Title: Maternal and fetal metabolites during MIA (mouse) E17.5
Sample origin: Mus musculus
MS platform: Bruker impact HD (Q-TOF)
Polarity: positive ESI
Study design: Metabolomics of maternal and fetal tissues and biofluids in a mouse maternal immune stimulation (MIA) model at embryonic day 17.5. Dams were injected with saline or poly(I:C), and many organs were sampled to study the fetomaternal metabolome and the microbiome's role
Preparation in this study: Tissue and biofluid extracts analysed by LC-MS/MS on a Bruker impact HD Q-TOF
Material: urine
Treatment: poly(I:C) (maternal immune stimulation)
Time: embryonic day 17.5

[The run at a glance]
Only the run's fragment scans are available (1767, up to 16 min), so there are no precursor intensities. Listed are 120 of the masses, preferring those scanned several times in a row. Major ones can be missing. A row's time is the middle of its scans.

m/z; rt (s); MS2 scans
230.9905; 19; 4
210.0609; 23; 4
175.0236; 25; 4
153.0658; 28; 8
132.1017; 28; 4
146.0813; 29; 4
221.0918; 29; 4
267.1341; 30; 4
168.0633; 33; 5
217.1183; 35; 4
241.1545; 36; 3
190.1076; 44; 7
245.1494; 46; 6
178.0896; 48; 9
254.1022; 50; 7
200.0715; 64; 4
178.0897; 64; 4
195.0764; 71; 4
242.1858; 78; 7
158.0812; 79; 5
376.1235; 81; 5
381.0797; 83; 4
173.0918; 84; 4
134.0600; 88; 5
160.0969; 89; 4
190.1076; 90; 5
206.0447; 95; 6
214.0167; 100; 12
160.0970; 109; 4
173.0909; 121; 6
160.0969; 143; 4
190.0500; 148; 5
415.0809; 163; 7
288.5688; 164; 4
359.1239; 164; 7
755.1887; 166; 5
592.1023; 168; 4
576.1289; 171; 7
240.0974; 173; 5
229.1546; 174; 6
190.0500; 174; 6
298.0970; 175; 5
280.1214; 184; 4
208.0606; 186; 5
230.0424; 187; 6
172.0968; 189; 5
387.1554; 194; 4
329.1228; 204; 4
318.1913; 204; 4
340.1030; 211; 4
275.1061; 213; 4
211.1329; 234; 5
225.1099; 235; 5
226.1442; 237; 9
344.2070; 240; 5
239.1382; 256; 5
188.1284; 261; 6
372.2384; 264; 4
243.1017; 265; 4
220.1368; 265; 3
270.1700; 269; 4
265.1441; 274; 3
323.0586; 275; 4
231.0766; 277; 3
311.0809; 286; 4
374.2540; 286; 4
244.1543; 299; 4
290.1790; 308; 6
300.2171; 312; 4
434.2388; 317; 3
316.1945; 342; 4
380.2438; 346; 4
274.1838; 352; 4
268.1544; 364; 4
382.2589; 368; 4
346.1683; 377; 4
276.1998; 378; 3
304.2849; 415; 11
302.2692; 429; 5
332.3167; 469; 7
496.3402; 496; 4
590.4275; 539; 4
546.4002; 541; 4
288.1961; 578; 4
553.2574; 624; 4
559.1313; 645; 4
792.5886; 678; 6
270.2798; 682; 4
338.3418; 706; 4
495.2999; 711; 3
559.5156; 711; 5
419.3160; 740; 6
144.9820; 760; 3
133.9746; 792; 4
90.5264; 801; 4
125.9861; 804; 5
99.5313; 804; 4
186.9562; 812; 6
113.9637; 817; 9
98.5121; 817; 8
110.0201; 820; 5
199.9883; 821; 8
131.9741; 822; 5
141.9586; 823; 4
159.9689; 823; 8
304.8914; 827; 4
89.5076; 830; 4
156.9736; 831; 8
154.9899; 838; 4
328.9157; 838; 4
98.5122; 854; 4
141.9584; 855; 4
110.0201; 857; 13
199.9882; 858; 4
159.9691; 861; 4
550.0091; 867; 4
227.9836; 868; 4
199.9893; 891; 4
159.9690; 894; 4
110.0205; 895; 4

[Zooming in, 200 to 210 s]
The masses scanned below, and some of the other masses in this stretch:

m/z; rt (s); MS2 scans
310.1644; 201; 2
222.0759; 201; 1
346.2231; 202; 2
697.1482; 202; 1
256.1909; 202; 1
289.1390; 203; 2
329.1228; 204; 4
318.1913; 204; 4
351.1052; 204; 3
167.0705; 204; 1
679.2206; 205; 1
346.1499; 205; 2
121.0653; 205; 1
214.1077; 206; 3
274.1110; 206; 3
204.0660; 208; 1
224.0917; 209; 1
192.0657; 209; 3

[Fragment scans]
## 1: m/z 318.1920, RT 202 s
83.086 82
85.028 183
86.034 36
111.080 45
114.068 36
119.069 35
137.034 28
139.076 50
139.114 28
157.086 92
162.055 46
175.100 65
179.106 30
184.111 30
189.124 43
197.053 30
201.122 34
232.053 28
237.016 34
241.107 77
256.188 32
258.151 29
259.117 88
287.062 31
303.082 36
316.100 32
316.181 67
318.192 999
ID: Ion C15H28NO6+, likely [M+H]+ of C15H27NO6; structure open.

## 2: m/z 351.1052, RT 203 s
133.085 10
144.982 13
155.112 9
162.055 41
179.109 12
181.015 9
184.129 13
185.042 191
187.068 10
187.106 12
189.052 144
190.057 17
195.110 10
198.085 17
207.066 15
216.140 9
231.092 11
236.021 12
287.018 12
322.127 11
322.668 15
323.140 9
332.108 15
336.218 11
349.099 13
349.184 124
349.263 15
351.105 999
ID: Ion C15H20NaO8+, likely [M+Na]+ of C15H20O8; structure open. Estimated probability 0.82.
Peak formulas, by exact mass: 133.085 C6H13O3+; 185.042 C6H10NaO5+; 189.052 C9H10NaO3+; 207.066 C11H11O4+; 351.105 C15H20NaO8+ precursor

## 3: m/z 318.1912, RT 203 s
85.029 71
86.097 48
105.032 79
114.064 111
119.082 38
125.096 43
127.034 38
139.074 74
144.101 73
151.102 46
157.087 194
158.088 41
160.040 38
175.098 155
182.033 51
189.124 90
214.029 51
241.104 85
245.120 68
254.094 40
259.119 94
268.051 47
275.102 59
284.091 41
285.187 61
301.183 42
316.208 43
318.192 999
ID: Tentative composition C15H28NO6+. A better scan would help confirm this.

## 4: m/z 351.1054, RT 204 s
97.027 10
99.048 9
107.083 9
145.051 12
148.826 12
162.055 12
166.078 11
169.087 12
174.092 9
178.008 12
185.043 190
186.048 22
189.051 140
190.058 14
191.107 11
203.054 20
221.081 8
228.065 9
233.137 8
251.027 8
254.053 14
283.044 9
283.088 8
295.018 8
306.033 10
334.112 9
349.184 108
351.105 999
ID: Ion C15H20NaO8+, likely [M+Na]+ of C15H20O8; structure open. Estimated probability 0.95.
Peak formulas, by exact mass: 97.027 C3H6NaO2+; 169.087 C9H13O3+; 185.043 C6H10NaO5+; 189.051 C9H10NaO3+; 191.107 C12H15O2+; 221.081 C12H13O4+; 351.105 C15H20NaO8+ precursor

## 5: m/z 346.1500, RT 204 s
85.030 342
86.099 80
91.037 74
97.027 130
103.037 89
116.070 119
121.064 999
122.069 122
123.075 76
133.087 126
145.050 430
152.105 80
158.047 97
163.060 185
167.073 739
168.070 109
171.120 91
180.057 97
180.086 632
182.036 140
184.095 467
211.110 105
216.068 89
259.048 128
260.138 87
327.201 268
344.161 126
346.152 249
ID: Appears at about the same time as scan 2, and together they fit one molecule, C15H20O8, as [M+Na]+ there and [M+NH4]+ here. That would make the ion C15H24NO8+.
Peak formulas, by exact mass: 121.064 C8H9O+; 133.087 C6H13O3+; 145.050 C6H9O4+; 163.060 C6H11O5+; 180.086 C6H14NO5+; 346.152 C15H24NO8+ precursor

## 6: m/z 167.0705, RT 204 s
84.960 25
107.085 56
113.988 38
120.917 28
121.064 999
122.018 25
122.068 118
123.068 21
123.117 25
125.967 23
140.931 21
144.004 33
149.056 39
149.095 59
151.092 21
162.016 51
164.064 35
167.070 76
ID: Ion C9H11O3+, likely [M+H]+ of C9H10O3; structure open. Estimated probability 0.94.
Peak formulas, by exact mass: 121.064 C8H9O+; 167.070 C9H11O3+ precursor

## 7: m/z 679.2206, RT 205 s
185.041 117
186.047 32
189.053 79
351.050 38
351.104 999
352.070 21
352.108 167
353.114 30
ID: Appears at about the same time as scan 2, and together they fit one molecule, C15H20O8, as [M+Na]+ there and [2M+Na]+ here. Without that clue: Tentative formulas, best first: C27H39N2O18+, score 0.16. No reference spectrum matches.

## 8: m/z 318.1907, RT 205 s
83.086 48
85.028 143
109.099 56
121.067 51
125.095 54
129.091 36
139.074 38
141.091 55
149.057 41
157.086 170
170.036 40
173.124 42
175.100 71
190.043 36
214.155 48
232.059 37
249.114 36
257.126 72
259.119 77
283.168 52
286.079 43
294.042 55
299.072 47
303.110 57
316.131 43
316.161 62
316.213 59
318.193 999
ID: Tentative composition C15H28NO6+. A better scan would help confirm this.

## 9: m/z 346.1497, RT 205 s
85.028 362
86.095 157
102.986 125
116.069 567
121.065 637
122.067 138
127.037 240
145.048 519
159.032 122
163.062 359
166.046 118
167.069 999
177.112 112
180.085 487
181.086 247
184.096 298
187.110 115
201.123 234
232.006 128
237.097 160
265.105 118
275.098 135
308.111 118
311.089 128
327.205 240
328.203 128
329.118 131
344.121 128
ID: Elutes with scan 2, and the two masses fit one molecule, C15H20O8, as [M+Na]+ there and [M+NH4]+ here. The ion is then C15H24NO8+.
Peak formulas, by exact mass: 85.028 C4H5O2+; 121.065 C8H9O+; 167.069 C9H11O3+; 177.112 C8H17O4+; 180.085 C6H14NO5+; 181.086 C10H13O3+; 184.096 C9H14NO3+; 187.110 C13H15O+; 237.097 C9H17O7+; 265.105 C14H17O5+

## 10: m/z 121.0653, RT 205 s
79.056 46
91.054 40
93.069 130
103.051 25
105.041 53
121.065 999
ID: Ion formula C8H9O+; adduct and structure open. Estimated probability 1.00.
Peak formulas, by exact mass: 91.054 C7H7+; 93.069 C7H9+; 121.065 C8H9O+ precursor

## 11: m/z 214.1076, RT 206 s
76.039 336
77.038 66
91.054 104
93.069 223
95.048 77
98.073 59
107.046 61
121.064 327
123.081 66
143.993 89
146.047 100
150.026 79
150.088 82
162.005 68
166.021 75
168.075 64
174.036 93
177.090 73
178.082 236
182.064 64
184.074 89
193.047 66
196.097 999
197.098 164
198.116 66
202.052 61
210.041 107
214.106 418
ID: Ion formula C10H16NO4+; adduct and structure open. Estimated probability 0.94.
Peak formulas, by exact mass: 76.039 C2H6NO2+; 77.038 C6H5+; 91.054 C7H7+; 93.069 C7H9+; 95.048 C6H7O+; 121.064 C8H9O+; 123.081 C8H11O+; 196.097 C10H14NO3+; 214.106 C10H16NO4+ precursor

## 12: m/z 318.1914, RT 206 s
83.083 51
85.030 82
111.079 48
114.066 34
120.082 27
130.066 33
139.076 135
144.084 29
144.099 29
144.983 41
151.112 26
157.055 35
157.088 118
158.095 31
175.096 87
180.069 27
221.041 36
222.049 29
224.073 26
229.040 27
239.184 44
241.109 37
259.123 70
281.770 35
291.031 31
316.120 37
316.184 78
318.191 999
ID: Ion C15H28NO6+, likely [M+H]+ of C15H27NO6; structure open.

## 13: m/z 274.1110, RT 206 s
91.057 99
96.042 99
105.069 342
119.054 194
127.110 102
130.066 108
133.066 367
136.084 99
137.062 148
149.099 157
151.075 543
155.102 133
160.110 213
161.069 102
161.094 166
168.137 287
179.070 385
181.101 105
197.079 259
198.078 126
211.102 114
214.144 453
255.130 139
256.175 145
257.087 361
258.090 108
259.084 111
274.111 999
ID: Tentative composition C12H20NO4S+. Estimated probability 0.59.
Peak formulas, by exact mass: 91.057 C4H11S+; 105.069 C8H9+; 119.054 C5H11OS+; 130.066 C9H8N+; 133.066 C9H9O+; 137.062 C5H13O2S+; 149.099 C7H17OS+; 151.075 C9H11O2+; 168.137 C10H18NO+; 179.070 C10H11O3+; 197.079 C10H13O4+; 198.078 C9H12NO4+; 214.144 C11H20NO3+; 274.111 C12H20NO4S+ precursor

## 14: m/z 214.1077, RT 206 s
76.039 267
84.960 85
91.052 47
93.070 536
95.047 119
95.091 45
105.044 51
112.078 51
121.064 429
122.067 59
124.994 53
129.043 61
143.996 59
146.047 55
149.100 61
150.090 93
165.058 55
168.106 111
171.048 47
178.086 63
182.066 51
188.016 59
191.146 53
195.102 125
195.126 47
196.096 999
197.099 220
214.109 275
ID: Ion formula C10H16NO4+; adduct and structure open. Estimated probability 0.98.
Peak formulas, by exact mass: 76.039 C2H6NO2+; 93.070 C7H9+; 121.064 C8H9O+; 178.086 C10H12NO2+; 196.096 C10H14NO3+; 214.109 C10H16NO4+ precursor

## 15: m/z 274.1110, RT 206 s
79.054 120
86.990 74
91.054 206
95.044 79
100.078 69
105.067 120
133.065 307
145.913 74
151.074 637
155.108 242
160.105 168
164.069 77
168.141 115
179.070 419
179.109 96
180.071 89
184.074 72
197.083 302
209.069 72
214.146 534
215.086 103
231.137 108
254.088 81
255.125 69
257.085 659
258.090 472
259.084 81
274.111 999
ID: Tentative composition C12H20NO4S+. Estimated probability 0.59.
Peak formulas, by exact mass: 79.054 C6H7+; 86.990 C3H3OS+; 91.054 C7H7+; 133.065 C9H9O+; 151.074 C9H11O2+; 155.108 C9H15O2+; 179.070 C10H11O3+; 197.083 C7H17O4S+; 257.085 C12H17O4S+; 274.111 C12H20NO4S+ precursor

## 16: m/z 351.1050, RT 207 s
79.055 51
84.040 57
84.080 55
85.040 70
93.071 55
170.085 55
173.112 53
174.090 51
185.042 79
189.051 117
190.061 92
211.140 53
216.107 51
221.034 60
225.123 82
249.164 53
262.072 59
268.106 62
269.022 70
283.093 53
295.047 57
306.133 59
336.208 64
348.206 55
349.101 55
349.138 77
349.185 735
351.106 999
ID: Ion formula C15H20NaO8+; adduct and structure open. A better scan would help confirm this.

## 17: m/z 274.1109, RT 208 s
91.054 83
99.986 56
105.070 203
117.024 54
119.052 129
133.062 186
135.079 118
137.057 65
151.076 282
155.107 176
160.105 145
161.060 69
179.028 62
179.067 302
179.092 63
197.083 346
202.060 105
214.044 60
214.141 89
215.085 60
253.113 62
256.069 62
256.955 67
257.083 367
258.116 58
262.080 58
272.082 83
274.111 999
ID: Ion C12H20NO4S+, likely [M+H]+ of C12H19NO4S; structure open.

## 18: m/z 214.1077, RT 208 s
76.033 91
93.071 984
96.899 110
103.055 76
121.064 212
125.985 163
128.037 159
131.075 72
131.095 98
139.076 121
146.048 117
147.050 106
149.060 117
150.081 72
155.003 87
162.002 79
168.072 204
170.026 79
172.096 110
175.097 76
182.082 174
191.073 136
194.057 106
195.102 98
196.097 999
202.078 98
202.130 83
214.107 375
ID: Ion formula C10H16NO4+; adduct and structure open. Estimated probability 0.94.
Peak formulas, by exact mass: 93.071 C7H9+; 103.055 C8H7+; 121.064 C8H9O+; 139.076 C8H11O2+; 149.060 C9H9O2+; 172.096 C8H14NO3+; 175.097 C8H15O4+; 182.082 C9H12NO3+; 196.097 C10H14NO3+; 214.107 C10H16NO4+ precursor

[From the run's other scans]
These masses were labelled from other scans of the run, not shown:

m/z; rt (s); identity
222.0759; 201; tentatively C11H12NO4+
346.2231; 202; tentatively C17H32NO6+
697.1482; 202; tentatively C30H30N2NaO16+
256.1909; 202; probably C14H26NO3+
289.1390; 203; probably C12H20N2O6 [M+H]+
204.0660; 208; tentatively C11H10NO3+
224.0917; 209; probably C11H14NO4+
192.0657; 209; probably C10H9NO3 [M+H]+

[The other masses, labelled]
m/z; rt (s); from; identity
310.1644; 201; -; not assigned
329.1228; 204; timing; probably [M+H]+ of the molecule that gives 351.1052 (C15H20O8)
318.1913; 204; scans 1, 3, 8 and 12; probably C15H27NO6 [M+H]+
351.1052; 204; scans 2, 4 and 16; probably C15H20O8 [M+Na]+
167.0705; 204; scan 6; probably C9H10O3 [M+H]+
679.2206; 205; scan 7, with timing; probably [2M+Na]+ of the molecule that gives 351.1052 (C15H20O8)
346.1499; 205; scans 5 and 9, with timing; probably [M+NH4]+ of the molecule that gives 351.1052 (C15H20O8)
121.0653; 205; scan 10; C8H9O+
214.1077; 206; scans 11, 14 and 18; C10H16NO4+
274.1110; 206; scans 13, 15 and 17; probably C12H19NO4S [M+H]+

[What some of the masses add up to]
- At 204 s, 4 masses probably come from one molecule, C15H20O8: 351.1052 [M+Na]+, 329.1228 [M+H]+, 346.1499 [M+NH4]+ and 679.2206 [2M+Na]+.